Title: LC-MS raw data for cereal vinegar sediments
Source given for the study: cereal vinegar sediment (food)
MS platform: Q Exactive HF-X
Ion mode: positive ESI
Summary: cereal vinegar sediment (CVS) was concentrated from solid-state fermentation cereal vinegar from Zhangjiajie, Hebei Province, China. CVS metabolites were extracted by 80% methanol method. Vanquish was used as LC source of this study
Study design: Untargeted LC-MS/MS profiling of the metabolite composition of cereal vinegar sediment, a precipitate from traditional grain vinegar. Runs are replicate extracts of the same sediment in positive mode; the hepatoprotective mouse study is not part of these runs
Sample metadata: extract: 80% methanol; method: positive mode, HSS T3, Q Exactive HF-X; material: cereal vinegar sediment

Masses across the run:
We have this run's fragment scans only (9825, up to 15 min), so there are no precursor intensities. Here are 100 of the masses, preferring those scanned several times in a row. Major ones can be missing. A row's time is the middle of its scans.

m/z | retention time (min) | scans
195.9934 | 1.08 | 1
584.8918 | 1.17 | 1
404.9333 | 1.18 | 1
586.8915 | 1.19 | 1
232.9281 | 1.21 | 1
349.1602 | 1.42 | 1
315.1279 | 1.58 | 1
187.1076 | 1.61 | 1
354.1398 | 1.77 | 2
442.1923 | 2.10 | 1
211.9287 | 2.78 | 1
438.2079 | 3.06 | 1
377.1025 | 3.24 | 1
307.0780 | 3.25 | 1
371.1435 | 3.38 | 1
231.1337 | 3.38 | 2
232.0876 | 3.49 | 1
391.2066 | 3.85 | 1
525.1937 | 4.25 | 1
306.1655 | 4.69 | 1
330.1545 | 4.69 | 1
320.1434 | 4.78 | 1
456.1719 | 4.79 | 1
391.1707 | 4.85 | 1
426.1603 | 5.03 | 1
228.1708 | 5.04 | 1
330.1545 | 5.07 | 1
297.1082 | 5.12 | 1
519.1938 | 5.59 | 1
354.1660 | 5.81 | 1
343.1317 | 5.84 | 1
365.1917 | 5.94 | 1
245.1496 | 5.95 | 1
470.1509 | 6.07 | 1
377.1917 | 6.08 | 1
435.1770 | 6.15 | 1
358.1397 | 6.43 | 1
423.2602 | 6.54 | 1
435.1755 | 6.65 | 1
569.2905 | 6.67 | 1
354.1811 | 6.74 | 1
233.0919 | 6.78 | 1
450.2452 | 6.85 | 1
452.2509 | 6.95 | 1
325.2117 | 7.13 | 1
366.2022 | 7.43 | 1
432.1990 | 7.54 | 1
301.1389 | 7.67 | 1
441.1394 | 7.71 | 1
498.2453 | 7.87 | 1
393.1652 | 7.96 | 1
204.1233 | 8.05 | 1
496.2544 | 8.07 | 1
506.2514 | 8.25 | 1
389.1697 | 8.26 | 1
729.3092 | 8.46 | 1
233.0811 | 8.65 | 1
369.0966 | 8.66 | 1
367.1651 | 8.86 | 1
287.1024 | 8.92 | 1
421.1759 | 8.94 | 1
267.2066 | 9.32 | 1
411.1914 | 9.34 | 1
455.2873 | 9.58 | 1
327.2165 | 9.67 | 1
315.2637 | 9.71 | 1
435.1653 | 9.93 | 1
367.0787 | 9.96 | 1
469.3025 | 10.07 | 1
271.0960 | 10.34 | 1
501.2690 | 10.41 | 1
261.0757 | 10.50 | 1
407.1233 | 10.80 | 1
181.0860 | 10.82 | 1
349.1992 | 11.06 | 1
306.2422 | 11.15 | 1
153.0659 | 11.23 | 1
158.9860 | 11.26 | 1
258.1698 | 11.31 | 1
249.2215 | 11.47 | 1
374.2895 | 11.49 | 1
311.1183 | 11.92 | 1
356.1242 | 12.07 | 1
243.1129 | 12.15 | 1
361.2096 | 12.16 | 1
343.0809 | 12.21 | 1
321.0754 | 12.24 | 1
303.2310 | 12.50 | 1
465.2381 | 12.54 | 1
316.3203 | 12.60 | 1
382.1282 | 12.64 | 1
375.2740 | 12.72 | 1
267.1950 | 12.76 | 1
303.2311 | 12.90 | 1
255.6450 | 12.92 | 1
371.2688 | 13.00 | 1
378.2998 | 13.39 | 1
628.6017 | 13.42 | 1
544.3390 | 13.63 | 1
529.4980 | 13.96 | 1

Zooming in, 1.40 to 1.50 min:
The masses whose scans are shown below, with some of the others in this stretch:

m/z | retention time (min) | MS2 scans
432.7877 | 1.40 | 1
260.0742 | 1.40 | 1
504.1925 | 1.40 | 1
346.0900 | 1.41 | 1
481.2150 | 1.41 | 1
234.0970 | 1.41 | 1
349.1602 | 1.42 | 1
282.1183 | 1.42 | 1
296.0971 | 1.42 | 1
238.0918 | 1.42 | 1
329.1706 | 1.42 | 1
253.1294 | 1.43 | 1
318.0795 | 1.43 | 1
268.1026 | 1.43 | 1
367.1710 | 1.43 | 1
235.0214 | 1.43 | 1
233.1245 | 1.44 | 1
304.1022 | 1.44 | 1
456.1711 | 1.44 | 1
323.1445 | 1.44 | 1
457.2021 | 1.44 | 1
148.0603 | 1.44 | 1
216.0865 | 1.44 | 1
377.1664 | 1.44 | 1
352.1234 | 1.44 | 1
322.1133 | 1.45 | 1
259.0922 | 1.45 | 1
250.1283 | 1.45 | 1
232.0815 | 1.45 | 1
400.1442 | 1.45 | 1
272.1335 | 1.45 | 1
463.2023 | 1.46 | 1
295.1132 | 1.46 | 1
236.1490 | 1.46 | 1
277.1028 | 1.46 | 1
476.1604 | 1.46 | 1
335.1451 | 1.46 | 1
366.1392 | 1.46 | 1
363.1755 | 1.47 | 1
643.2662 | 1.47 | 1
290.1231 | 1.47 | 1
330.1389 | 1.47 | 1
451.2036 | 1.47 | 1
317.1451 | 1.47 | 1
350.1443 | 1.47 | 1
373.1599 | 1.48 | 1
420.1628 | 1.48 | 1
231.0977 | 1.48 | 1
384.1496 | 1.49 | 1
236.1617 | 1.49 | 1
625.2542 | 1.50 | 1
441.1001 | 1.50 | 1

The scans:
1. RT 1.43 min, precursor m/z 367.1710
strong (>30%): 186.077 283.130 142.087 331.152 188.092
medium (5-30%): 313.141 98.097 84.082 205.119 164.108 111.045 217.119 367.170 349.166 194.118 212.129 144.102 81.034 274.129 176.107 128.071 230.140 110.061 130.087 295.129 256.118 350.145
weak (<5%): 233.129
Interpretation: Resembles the [M+H]+ spectrum of fructosyl-lysine (NC(CCCCNCC(=O)C(O)C(O)C(O)CO)C(=O)O, m/z 309.1656); the precursor differs by +C2H2O2. That gives C14H26N2O9 ([M+H]+). The link is tentative.
Fragment ions:
- 367.170 C14H27N2O9+ precursor
- 331.152 C14H23N2O7+
- 313.141 C14H21N2O6+
- 295.129 C14H19N2O5+
- 283.130 C13H19N2O5+
- 233.129 C13H17N2O2+
- 212.129 C11H18NO3+
- 205.119 C8H17N2O4+
- 194.118 C11H16NO2+
- 188.092 C8H14NO4+
- 186.077 C8H12NO4+
- 176.107 C11H14NO+
- 164.108 C10H14NO+
- 144.102 C7H14NO2+
- 142.087 C7H12NO2+
- 130.087 C6H12NO2+
- 128.071 C6H10NO2+
- 111.045 C6H7O2+
- 110.061 C6H8NO+
- 98.097 C6H12N+
- 84.082 C5H10N+
- 81.034 C5H5O+

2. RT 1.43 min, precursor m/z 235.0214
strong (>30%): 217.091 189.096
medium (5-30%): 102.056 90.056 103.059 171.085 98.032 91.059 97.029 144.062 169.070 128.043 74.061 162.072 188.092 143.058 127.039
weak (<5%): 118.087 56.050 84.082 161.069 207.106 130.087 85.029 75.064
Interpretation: Small ions: 127.039 C6H7O3+, 102.056 C4H8NO2+, 97.029 C5H5O2+, 90.056 C3H8NO2+. Formula: undetermined. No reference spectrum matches.

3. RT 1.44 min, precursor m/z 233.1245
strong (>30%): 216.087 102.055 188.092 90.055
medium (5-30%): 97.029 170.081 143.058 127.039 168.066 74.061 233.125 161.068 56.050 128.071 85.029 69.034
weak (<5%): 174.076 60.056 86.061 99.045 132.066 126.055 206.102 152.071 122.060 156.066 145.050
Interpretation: Best ion formula, uncertain: C8H17N4O4+.
Fragment ions:
- 233.125 C8H17N4O4+ precursor
- 174.076 C7H12NO4+
- 161.068 C4H9N4O3+
- 143.058 C4H7N4O2+
- 128.071 C6H10NO2+
- 127.039 C6H7O3+
- 102.055 C4H8NO2+
- 97.029 C5H5O2+
- 90.055 C3H8NO2+
- 86.061 C4H8NO+
- 85.029 C4H5O2+
- 74.061 C3H8NO+
- 69.034 C4H5O+
- 56.050 C3H6N+

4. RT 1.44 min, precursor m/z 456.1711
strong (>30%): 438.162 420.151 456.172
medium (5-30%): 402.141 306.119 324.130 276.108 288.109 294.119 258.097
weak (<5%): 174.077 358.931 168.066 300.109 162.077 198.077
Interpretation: Ion C17H30NO13+, likely [M+H]+ of C17H29NO13; structure open.
Fragment ions:
- 456.172 C17H30NO13+ precursor
- 438.162 C17H28NO12+
- 420.151 C17H26NO11+
- 402.141 C17H24NO10+
- 324.130 C12H22NO9+
- 306.119 C12H20NO8+
- 294.119 C11H20NO8+
- 288.109 C12H18NO7+
- 276.108 C11H18NO7+
- 258.097 C11H16NO6+
- 174.077 C7H12NO4+

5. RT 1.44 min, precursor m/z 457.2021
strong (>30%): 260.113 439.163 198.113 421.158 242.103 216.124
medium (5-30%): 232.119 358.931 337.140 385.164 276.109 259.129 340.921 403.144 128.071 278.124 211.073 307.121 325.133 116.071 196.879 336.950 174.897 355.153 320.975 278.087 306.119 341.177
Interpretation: Small ions: 128.071 C6H10NO2+, 116.071 C5H10NO2+. Formula: undetermined. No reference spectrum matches.

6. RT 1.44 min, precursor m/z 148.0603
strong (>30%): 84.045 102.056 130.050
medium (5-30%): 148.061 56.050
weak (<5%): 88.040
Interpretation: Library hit: glutamic acid; C5H9NO4; [M+H]+; NC(CCC(=O)O)C(=O)O. Regioisomers cannot be ruled out by MS2.
Fragment ions:
- 148.061 C5H10NO4+ precursor
- 130.050 C5H8NO3+
- 102.056 C4H8NO2+
- 84.045 C4H6NO+
- 56.050 C3H6N+

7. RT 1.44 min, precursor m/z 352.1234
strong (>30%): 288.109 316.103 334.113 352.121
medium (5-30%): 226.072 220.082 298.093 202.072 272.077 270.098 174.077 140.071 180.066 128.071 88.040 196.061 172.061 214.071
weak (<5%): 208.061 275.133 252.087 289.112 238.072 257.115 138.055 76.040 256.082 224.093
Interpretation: Ion C13H22NO10+, likely [M+H]+ of C13H21NO10; structure open.
Fragment ions:
- 352.121 C13H22NO10+ precursor
- 316.103 C13H18NO8+
- 298.093 C13H16NO7+
- 288.109 C12H18NO7+
- 272.077 C11H14NO7+
- 270.098 C12H16NO6+
- 252.087 C12H14NO5+
- 226.072 C10H12NO5+
- 220.082 C8H14NO6+
- 214.071 C9H12NO5+
- 208.061 C10H10NO4+
- 202.072 C8H12NO5+
- 180.066 C9H10NO3+
- 174.077 C7H12NO4+
- 172.061 C7H10NO4+
- 140.071 C7H10NO2+
- 128.071 C6H10NO2+
- 88.040 C3H6NO2+

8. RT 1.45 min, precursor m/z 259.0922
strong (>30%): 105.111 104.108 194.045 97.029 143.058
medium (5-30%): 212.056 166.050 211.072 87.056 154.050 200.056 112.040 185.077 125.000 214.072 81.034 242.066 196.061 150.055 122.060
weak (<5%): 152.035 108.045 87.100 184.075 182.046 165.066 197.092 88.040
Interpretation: Composition C10H15N2O6+; not identified further. This ion alone may not settle the call.
Fragment ions:
- 242.066 C10H12NO6+
- 214.072 C9H12NO5+
- 212.056 C9H10NO5+
- 211.072 C9H11N2O4+
- 200.056 C8H10NO5+
- 196.061 C9H10NO4+
- 194.045 C9H8NO4+
- 182.046 C8H8NO4+
- 166.050 C8H8NO3+
- 154.050 C7H8NO3+
- 152.035 C7H6NO3+
- 150.055 C8H8NO2+
- 122.060 C7H8NO+
- 112.040 C5H6NO2+
- 108.045 C6H6NO+
- 97.029 C5H5O2+
- 87.056 C3H7N2O+
- 81.034 C5H5O+

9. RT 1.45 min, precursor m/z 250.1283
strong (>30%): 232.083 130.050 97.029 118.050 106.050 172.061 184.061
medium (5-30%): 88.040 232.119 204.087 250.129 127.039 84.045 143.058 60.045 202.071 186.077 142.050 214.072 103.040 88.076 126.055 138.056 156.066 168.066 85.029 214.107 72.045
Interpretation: Ion C10H20NO6+, likely [M+H]+ of C10H19NO6; structure open.
Fragment ions:
- 250.129 C10H20NO6+ precursor
- 232.119 C10H18NO5+
- 214.107 C10H16NO4+
- 204.087 C8H14NO5+
- 202.071 C8H12NO5+
- 186.077 C8H12NO4+
- 184.061 C8H10NO4+
- 172.061 C7H10NO4+
- 168.066 C8H10NO3+
- 156.066 C7H10NO3+
- 138.056 C7H8NO2+
- 130.050 C5H8NO3+
- 127.039 C6H7O3+
- 126.055 C6H8NO2+
- 118.050 C4H8NO3+
- 106.050 C3H8NO3+
- 103.040 C4H7O3+
- 97.029 C5H5O2+
- 88.076 C4H10NO+
- 88.040 C3H6NO2+
- 85.029 C4H5O2+
- 84.045 C4H6NO+
- 72.045 C3H6NO+
- 60.045 C2H6NO+

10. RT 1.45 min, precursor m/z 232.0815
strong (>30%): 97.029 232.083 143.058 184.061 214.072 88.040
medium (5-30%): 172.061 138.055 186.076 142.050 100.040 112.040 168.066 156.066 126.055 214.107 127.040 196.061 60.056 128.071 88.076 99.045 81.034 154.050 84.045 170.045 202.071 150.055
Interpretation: Composition C9H14NO6+; not identified further.
Fragment ions:
- 232.083 C9H14NO6+ precursor
- 214.072 C9H12NO5+
- 202.071 C8H12NO5+
- 196.061 C9H10NO4+
- 186.076 C8H12NO4+
- 184.061 C8H10NO4+
- 172.061 C7H10NO4+
- 170.045 C7H8NO4+
- 168.066 C8H10NO3+
- 156.066 C7H10NO3+
- 154.050 C7H8NO3+
- 150.055 C8H8NO2+
- 142.050 C6H8NO3+
- 138.055 C7H8NO2+
- 128.071 C6H10NO2+
- 127.040 C6H7O3+
- 126.055 C6H8NO2+
- 112.040 C5H6NO2+
- 100.040 C4H6NO2+
- 99.045 C5H7O2+
- 97.029 C5H5O2+
- 88.076 C4H10NO+
- 88.040 C3H6NO2+
- 84.045 C4H6NO+
- 81.034 C5H5O+

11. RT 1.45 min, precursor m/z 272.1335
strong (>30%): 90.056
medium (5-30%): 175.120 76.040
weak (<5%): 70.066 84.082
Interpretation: Small ions: 90.056 C3H8NO2+, 76.040 C2H6NO2+. Formula candidates: C9H22NO8+ 0.62. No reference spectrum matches.

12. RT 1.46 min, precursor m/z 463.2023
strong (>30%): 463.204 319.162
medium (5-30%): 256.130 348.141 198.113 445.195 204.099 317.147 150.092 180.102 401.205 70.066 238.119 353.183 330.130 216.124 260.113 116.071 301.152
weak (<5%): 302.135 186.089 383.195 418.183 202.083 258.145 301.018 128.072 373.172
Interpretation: Best ion formula, uncertain: C18H31N4O10+. This ion alone may not settle the call.
Fragment ions:
- 463.204 C18H31N4O10+ precursor
- 445.195 C18H29N4O9+
- 418.183 C17H28N3O9+
- 401.205 C17H29N4O7+
- 383.195 C17H27N4O6+
- 348.141 C13H22N3O8+
- 330.130 C13H20N3O7+
- 319.162 C12H23N4O6+
- 317.147 C12H21N4O6+
- 302.135 C12H20N3O6+
- 301.152 C12H21N4O5+
- 260.113 C11H18NO6+
- 258.145 C11H20N3O4+
- 256.130 C11H18N3O4+
- 238.119 C11H16N3O3+
- 216.124 C10H18NO4+
- 204.099 C7H14N3O4+
- 202.083 C7H12N3O4+
- 198.113 C10H16NO3+
- 186.089 C7H12N3O3+
- 180.102 C10H14NO2+
- 150.092 C9H12NO+
- 128.072 C6H10NO2+
- 116.071 C5H10NO2+
- 70.066 C4H8N+

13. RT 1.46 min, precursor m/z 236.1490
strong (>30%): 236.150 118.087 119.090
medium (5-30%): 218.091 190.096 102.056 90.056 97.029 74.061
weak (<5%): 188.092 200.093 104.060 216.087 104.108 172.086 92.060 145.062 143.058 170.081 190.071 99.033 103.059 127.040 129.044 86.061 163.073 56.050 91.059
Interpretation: Small ions: 118.087 C5H12NO2+, 104.108 C5H14NO+, 102.056 C4H8NO2+, 90.056 C3H8NO2+, 86.061 C4H8NO+, 74.061 C3H8NO+. Formula: undetermined. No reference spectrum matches.

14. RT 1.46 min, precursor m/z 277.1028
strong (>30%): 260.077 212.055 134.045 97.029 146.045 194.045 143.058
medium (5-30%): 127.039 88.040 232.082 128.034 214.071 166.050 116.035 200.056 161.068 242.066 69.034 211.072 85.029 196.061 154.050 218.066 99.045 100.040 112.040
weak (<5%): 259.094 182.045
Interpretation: Composition C10H17N2O7+; not identified further.
Fragment ions:
- 259.094 C10H15N2O6+
- 242.066 C10H12NO6+
- 232.082 C9H14NO6+
- 218.066 C8H12NO6+
- 214.071 C9H12NO5+
- 212.055 C9H10NO5+
- 211.072 C9H11N2O4+
- 200.056 C8H10NO5+
- 196.061 C9H10NO4+
- 194.045 C9H8NO4+
- 182.045 C8H8NO4+
- 166.050 C8H8NO3+
- 154.050 C7H8NO3+
- 146.045 C5H8NO4+
- 134.045 C4H8NO4+
- 128.034 C5H6NO3+
- 127.039 C6H7O3+
- 116.035 C4H6NO3+
- 112.040 C5H6NO2+
- 100.040 C4H6NO2+
- 99.045 C5H7O2+
- 97.029 C5H5O2+
- 88.040 C3H6NO2+
- 85.029 C4H5O2+
- 69.034 C4H5O+

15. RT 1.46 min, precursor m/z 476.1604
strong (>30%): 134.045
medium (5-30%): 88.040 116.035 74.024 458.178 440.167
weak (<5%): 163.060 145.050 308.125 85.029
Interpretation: Small ions: 116.035 C4H6NO3+, 88.040 C3H6NO2+, 74.024 C2H4NO2+. Formula: undetermined. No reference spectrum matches.

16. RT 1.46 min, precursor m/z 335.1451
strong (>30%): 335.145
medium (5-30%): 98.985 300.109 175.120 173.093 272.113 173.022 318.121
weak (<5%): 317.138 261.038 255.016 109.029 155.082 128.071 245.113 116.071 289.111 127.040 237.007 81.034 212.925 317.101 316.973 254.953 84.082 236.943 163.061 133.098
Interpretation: Best ion formula, uncertain: C13H23N2O8+. This ion alone may not settle the call.

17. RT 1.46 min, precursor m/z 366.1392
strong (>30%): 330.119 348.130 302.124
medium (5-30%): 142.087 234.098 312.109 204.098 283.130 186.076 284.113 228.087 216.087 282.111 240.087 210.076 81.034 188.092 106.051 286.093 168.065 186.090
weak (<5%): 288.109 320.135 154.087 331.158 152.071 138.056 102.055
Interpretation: Precursor loses H2O to 348.130, 2 H2O to 330.119, CH2O2 + H2O to 302.124, C5H8O4 to 234.098. Small ions: 142.087 C7H12NO2+, 106.051 C3H8NO3+, 81.034 C5H5O+. Formula: undetermined. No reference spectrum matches.

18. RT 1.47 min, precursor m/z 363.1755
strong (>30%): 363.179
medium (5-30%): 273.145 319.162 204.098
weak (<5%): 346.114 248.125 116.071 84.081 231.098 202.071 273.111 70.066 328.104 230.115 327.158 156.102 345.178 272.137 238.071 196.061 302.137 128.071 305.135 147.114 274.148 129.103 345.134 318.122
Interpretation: Small ions: 128.071 C6H10NO2+, 116.071 C5H10NO2+, 84.081 C5H10N+, 70.066 C4H8N+. Formula: undetermined. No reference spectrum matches.

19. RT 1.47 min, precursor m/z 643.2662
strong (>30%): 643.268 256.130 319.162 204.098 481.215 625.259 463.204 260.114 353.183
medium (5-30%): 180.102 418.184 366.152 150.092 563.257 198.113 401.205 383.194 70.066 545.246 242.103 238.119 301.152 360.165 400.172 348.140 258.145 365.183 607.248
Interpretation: Precursor loses H2O to 625.259, C6H10O5 to 481.215, C6H12O6 to 463.204, C12H20O10 to 319.162. Small ions: 150.092 C9H12NO+, 70.066 C4H8N+. Possible markers: 70.066 (proline immonium). Formula candidates: C24H43N4O16+ 0.47. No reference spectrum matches.

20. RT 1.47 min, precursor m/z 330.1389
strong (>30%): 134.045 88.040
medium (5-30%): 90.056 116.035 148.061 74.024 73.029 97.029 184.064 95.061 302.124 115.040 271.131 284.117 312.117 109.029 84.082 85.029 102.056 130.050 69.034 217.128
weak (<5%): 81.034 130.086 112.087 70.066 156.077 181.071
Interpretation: Small ions: 130.050 C5H8NO3+, 116.035 C4H6NO3+, 115.040 C5H7O3+, 109.029 C6H5O2+, 102.056 C4H8NO2+, 97.029 C5H5O2+, 95.061 C5H7N2+, 90.056 C3H8NO2+, 88.040 C3H6NO2+, 85.029 C4H5O2+, 84.082 C5H10N+, 74.024 C2H4NO2+, 73.029 C3H5O2+, 69.034 C4H5O+. Formula: undetermined. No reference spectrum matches.

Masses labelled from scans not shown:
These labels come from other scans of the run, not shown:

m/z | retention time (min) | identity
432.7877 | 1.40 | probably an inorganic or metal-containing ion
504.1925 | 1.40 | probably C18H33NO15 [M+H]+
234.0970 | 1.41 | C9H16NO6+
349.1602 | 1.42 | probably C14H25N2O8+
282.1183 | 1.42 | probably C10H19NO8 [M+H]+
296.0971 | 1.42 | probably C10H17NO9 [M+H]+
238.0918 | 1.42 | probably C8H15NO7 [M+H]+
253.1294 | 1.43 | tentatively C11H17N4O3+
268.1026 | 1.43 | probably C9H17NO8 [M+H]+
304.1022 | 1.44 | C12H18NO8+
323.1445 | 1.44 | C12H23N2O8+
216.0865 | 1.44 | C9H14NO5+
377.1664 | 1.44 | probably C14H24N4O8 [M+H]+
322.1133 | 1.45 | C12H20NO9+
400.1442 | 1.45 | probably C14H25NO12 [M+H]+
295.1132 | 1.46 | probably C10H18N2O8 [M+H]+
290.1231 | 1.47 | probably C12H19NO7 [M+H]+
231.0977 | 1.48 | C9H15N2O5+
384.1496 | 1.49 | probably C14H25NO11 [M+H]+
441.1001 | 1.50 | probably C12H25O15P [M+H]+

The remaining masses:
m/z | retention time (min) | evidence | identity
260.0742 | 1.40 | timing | probably [M+Na]+ of the molecule that gives 238.0918 (C8H15NO7)
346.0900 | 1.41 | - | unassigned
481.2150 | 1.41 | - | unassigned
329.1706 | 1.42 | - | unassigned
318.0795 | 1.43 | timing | probably [M+Na]+ of the molecule that gives 296.0971 (C10H17NO9)
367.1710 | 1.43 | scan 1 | probably C14H26N2O9 [M+H]+
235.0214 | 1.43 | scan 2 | unassigned
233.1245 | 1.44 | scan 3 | tentatively C8H17N4O4+
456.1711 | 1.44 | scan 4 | probably C17H29NO13 [M+H]+
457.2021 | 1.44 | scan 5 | unassigned
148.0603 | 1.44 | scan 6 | putatively glutamic acid, C5H9NO4 [M+H]+
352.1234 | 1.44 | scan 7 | probably C13H21NO10 [M+H]+
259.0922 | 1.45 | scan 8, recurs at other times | probably C10H15N2O6+ (perhaps background, or a peak's tail)
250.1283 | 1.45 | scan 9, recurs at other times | probably C10H19NO6 [M+H]+ (perhaps background, or a peak's tail)
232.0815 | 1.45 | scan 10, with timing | probably [M+H-2H2O]+ of the molecule that gives 268.1026 (C9H17NO8)
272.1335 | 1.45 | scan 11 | unassigned
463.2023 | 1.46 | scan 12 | tentatively C18H31N4O10+
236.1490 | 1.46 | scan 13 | unassigned
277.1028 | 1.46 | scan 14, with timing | probably [M+H-H2O]+ of the molecule that gives 295.1132 (C10H18N2O8)
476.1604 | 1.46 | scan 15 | unassigned
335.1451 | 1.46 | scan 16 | tentatively C13H23N2O8+
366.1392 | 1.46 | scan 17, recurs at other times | unassigned (perhaps background, or a peak's tail)
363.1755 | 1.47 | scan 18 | unassigned
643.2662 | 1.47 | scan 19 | unassigned
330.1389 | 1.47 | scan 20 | unassigned
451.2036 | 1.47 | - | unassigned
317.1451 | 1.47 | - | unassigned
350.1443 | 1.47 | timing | probably [M+H-NH3]+ of the molecule that gives 367.1710 (C14H26N2O9)
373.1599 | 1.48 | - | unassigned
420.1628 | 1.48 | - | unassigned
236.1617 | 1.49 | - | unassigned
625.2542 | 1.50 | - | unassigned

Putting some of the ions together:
- At 1.42 min, 2 masses probably come from one molecule, C10H17NO9: 296.0971 [M+H]+ and 318.0795 [M+Na]+.
- At 1.42 min, 2 masses probably come from one molecule, C8H15NO7: 238.0918 [M+H]+ and 260.0742 [M+Na]+.
- At 1.43 min, 2 masses probably come from one molecule, C9H17NO8: 268.1026 [M+H]+ and 232.0815 [M+H-2H2O]+.
- At 1.43 min, 2 masses probably come from one molecule, C14H26N2O9: 367.1710 [M+H]+ and 350.1443 [M+H-NH3]+.
- At 1.46 min, 2 masses probably come from one molecule, C10H18N2O8: 295.1132 [M+H]+ and 277.1028 [M+H-H2O]+.